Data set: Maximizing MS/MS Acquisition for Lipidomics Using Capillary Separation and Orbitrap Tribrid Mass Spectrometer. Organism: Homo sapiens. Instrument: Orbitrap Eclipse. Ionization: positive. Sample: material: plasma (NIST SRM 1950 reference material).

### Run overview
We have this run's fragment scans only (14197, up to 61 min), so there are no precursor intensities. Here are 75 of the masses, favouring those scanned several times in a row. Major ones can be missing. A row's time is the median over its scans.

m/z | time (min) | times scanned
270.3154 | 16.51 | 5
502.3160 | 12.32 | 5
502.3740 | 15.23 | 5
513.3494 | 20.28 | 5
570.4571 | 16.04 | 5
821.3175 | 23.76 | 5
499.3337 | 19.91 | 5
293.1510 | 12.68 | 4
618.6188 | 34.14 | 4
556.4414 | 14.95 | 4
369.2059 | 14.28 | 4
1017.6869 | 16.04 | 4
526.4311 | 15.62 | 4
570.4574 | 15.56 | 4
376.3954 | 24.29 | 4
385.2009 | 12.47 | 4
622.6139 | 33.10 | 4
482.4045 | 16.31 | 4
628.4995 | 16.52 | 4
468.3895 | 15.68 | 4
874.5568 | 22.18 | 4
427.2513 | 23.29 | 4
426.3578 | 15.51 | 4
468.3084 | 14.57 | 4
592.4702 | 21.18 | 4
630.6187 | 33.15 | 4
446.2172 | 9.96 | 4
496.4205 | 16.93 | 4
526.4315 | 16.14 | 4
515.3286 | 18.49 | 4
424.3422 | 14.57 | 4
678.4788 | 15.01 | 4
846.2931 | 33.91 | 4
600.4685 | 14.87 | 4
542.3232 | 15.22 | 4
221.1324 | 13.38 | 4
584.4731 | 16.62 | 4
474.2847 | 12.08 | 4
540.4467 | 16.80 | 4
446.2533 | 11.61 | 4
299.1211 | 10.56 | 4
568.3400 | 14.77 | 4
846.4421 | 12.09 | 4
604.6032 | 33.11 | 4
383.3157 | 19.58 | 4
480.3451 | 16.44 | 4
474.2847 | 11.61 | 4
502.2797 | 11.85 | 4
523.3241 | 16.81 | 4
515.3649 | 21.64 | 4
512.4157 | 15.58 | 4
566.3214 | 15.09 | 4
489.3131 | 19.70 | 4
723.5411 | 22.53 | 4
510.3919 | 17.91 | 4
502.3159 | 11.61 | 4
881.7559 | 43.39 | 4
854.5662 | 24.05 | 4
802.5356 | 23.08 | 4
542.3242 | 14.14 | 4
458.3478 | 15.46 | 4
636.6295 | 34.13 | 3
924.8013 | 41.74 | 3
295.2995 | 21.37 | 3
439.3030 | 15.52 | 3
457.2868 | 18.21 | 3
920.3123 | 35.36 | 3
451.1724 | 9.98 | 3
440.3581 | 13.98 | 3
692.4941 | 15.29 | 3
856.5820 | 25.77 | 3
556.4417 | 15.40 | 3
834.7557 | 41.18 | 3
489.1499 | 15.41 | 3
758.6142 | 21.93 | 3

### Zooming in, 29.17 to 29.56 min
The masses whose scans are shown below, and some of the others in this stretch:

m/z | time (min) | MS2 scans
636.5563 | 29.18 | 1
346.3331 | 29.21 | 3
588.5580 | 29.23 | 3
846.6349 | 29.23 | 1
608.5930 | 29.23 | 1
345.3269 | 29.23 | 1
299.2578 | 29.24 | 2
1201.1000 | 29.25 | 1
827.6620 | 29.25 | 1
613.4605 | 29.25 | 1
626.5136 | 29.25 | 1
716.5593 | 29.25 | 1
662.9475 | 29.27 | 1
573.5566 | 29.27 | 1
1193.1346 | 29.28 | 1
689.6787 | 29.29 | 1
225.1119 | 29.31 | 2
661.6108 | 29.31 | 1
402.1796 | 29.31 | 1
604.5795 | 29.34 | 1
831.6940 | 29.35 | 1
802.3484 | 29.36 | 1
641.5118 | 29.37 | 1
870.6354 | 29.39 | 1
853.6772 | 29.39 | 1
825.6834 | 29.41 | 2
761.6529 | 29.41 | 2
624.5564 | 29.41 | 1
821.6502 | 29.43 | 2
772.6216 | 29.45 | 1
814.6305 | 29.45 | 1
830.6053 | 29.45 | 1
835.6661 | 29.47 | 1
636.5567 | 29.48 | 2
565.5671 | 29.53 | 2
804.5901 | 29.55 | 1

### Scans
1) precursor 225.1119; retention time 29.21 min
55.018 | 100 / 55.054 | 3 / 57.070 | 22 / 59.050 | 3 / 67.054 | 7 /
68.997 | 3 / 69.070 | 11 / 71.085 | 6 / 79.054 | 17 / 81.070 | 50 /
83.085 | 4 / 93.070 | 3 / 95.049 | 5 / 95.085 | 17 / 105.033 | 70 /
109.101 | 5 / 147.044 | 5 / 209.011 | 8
Composition C12H17O4+; not identified further. Estimated probability 0.99.
Assigned peaks: 147.044 = C9H7O2+; 109.101 = C8H13+ (loss of C4H4O4); 105.033 = C7H5O+ (loss of C5H12O3); 95.085 = C7H11+ (loss of C5H6O4); 95.049 = C6H7O+ (loss of C6H10O3); 83.085 = C6H11+ (loss of C6H6O4); 81.070 = C6H9+ (loss of C6H8O4); 79.054 = C6H7+ (loss of C6H10O4); 71.085 = C5H11+ (loss of C7H6O4); 69.070 = C5H9+ (loss of C7H8O4); 67.054 = C5H7+ (loss of C7H10O4); 57.070 = C4H9+ (loss of C8H8O4); 55.018 = C3H3O+ (loss of C9H14O3)

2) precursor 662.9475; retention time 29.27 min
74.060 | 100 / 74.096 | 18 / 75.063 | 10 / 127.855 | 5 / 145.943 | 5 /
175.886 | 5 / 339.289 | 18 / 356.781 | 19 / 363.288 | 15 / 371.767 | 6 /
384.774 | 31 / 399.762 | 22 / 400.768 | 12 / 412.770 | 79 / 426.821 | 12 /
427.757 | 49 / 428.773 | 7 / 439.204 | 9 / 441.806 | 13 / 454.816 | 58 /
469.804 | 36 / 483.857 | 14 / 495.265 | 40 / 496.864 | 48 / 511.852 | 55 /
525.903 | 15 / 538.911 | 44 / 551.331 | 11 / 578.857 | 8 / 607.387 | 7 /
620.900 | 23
Reads as inorganic or metal-containing ion. Estimated probability 0.80.

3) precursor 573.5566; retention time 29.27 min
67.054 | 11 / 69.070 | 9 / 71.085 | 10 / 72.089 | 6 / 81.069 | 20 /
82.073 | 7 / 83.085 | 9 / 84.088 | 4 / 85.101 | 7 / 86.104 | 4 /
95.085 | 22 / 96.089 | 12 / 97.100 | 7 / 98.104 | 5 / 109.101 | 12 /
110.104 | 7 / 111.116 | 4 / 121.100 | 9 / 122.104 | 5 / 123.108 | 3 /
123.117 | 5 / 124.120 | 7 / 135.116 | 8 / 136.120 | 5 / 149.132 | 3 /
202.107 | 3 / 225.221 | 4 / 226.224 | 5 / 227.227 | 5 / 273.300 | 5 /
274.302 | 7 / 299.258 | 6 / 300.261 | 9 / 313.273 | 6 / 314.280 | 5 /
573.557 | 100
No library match. Candidate ion formulas, none certain: C34H73N2O4+ 0.51. If C34H73N2O4+: fragment formulas: 313.273 C19H37O3+, 299.258 C18H35O3+, 225.221 C15H29O+, 149.132 C11H17+, 135.116 C10H15+, 123.117 C9H15+, 121.100 C9H13+, 111.116 C8H15+, 109.101 C8H13+, 97.100 C7H13+, 95.085 C7H11+, 85.101 C6H13+, 83.085 C6H11+, 81.069 C6H9+, 71.085 C5H11+, 69.070 C5H9+, 67.054 C5H7+.

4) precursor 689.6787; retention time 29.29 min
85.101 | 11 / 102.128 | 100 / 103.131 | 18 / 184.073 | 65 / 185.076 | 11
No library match. No formula scored well. By mass alone: 102.128 C6H16N+, 85.101 C6H13+.

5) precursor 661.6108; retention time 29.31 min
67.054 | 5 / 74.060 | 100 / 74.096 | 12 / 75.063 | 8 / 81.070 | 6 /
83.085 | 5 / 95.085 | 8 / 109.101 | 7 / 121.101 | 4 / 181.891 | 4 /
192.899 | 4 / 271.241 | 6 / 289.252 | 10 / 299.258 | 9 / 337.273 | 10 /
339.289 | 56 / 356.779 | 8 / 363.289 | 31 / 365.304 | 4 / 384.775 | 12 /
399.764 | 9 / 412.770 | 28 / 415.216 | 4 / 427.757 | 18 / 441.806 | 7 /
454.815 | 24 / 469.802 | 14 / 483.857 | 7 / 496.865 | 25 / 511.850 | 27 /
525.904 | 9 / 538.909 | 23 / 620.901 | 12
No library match. No formula scored well. By mass alone: 109.101 C8H13+, 95.085 C7H11+, 83.085 C6H11+, 81.070 C6H9+, 74.096 C4H12N+, 74.060 C3H8NO+.

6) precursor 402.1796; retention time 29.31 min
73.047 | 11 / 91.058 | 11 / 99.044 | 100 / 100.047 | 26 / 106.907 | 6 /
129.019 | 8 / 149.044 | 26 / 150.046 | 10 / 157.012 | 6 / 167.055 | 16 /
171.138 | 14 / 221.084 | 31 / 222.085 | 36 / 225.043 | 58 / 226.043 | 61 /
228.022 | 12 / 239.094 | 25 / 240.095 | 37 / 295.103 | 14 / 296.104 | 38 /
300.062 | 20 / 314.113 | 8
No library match. No formula scored well. By mass alone: 171.138 C10H19O2+, 149.044 C5H9O5+, 99.044 C5H7O2+.

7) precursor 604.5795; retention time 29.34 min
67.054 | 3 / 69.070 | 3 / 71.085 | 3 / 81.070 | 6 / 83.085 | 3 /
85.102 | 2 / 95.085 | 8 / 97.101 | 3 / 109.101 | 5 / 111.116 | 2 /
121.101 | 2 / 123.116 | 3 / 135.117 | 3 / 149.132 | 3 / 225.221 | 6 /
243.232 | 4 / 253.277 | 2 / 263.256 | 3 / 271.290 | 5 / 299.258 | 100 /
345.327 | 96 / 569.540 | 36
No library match. No formula scored well. Losses from the precursor: H2O + NH3 to 569.540. By mass alone: 95.085 C7H11+, 81.070 C6H9+.

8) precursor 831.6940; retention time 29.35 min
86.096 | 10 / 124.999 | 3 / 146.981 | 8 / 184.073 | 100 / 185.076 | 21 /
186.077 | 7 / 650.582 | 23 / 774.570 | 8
Likely the lipid SM 42:1;O3 (C47H95N2O7P, [M+H]+). This ion alone may not settle the call. Estimated probability 0.88.
Assigned peaks: 650.582 = C37H81NO5P+ (loss of C10H15NO2); 184.073 = C5H15NO4P+; 86.096 = C5H12N+

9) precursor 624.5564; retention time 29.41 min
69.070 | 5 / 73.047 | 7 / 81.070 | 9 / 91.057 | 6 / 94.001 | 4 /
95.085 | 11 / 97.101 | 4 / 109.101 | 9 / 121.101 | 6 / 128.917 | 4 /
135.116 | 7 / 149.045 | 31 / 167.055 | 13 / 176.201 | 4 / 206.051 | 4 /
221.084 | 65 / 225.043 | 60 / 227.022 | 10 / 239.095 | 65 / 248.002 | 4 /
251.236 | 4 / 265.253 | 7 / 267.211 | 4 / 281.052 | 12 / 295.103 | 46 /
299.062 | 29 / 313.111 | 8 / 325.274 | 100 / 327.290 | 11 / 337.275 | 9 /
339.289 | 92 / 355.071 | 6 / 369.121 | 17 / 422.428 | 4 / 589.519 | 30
DG 17:1_18:1, C38H70O5, [M+NH4]+; diacylglycerol by its class-specific fragments.
Assigned peaks: 589.519 = C38H69O4+ (loss of H2O + NH3); 339.289 = C21H39O3+; 325.274 = C20H37O3+; 265.253 = C18H33O+; 251.236 = C17H31O+; 149.045 = C5H9O5+; 135.116 = C10H15+; 121.101 = C9H13+; 109.101 = C8H13+; 97.101 = C7H13+; 95.085 = C7H11+; 81.070 = C6H9+; 69.070 = C5H9+

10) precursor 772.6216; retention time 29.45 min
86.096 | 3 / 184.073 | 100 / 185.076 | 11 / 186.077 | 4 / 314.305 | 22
[M+H]+ of PC O-36:2, C44H86NO7P (rule-based lipid annotation). Sum composition; the individual chains are not resolved.
Assigned peaks: 314.305 = C19H40NO2+; 184.073 = C5H15NO4P+

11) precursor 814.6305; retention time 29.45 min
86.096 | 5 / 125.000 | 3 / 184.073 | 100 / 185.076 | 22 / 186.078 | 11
PC 38:2, C46H88NO8P, [M+H]+; phosphatidylcholine by its class-specific fragments.
Assigned peaks: 184.073 = C5H15NO4P+; 86.096 = C5H12N+

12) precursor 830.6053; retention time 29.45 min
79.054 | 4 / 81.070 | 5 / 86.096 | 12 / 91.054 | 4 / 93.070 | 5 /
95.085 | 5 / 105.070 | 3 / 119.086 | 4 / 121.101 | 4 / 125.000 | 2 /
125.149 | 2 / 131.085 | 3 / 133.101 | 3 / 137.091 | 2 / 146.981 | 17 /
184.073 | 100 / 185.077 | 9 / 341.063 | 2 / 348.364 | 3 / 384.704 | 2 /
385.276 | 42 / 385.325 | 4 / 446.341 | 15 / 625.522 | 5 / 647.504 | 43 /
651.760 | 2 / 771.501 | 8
Composition C49H85NO7P+; not identified further. Estimated probability 0.99. Likely class: Glycerophospholipids.
Assigned peaks: 446.341 = C31H44NO+; 385.276 = C28H35N+•; 184.073 = C5H15NO4P+; 121.101 = C9H13+; 95.085 = C7H11+; 93.070 = C7H9+; 86.096 = C5H12N+; 81.070 = C6H9+

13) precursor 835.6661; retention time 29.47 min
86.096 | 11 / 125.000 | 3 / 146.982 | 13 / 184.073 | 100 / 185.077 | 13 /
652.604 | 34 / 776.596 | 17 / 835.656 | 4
Composition C47H93N2NaO6P+; not identified further. Estimated probability 0.99. Likely class: Sphingolipids.
Assigned peaks: 835.656 = C47H93N2NaO6P+ (precursor); 146.982 = C2H5NaO4P+; 86.096 = C5H12N+

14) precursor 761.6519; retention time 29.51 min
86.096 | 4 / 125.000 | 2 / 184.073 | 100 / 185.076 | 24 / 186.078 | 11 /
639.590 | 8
Lipid: SM 38:0;O2 (C43H89N2O6P, [M+H]+).
Assigned peaks: 184.073 = C5H15NO4P+

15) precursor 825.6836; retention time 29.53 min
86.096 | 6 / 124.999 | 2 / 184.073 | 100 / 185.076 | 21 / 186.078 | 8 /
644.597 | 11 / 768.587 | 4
Composition C48H94N2O6P+; not identified further. Estimated probability 0.99.
Assigned peaks: 644.597 = C42H78NO3+ (loss of C6H16NO3P); 184.073 = C5H15NO4P+; 86.096 = C5H12N+

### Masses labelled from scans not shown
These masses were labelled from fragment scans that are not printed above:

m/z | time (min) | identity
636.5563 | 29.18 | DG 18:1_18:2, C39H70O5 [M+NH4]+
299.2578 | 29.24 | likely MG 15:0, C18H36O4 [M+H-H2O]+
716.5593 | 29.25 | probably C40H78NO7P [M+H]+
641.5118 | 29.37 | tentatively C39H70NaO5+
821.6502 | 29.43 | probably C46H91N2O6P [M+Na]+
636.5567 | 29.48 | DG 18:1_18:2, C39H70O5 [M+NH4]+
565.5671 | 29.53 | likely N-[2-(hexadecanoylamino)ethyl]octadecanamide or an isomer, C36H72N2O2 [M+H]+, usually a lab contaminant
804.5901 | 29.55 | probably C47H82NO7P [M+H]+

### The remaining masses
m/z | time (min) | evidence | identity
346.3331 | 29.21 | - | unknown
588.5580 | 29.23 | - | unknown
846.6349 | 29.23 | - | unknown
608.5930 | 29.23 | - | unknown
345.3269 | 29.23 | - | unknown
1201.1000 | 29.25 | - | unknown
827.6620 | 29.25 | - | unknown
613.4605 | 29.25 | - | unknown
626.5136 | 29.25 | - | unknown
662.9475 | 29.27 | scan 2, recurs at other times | probably an inorganic or metal-containing ion (perhaps background, or a peak's tail)
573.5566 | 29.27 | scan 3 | unknown
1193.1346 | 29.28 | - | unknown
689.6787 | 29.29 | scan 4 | unknown
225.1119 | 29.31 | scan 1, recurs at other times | C12H17O4+ (perhaps background, or a peak's tail)
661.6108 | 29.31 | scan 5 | unknown
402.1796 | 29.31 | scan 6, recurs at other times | unknown (perhaps background, or a peak's tail)
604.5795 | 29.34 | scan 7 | unknown
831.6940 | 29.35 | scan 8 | likely SM 42:1;O3, C47H95N2O7P [M+H]+
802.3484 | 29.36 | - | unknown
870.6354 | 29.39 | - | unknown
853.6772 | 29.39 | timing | probably [M+Na]+ of the molecule that gives 831.6940 (likely SM 42:1;O3)
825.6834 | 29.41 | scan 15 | C48H94N2O6P+
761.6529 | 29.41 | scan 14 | SM 38:0;O2, C43H89N2O6P [M+H]+
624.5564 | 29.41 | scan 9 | DG 17:1_18:1, C38H70O5 [M+NH4]+
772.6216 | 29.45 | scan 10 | PC O-36:2, C44H86NO7P [M+H]+
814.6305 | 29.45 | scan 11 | PC 38:2, C46H88NO8P [M+H]+
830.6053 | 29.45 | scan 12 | C49H85NO7P+
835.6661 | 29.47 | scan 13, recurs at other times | C47H93N2NaO6P+ (perhaps background, or a peak's tail)

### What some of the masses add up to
- At 29.35 min, 2 masses probably come from one molecule, likely SM 42:1;O3 (C47H95N2O7P): 831.6940 [M+H]+ and 853.6772 [M+Na]+.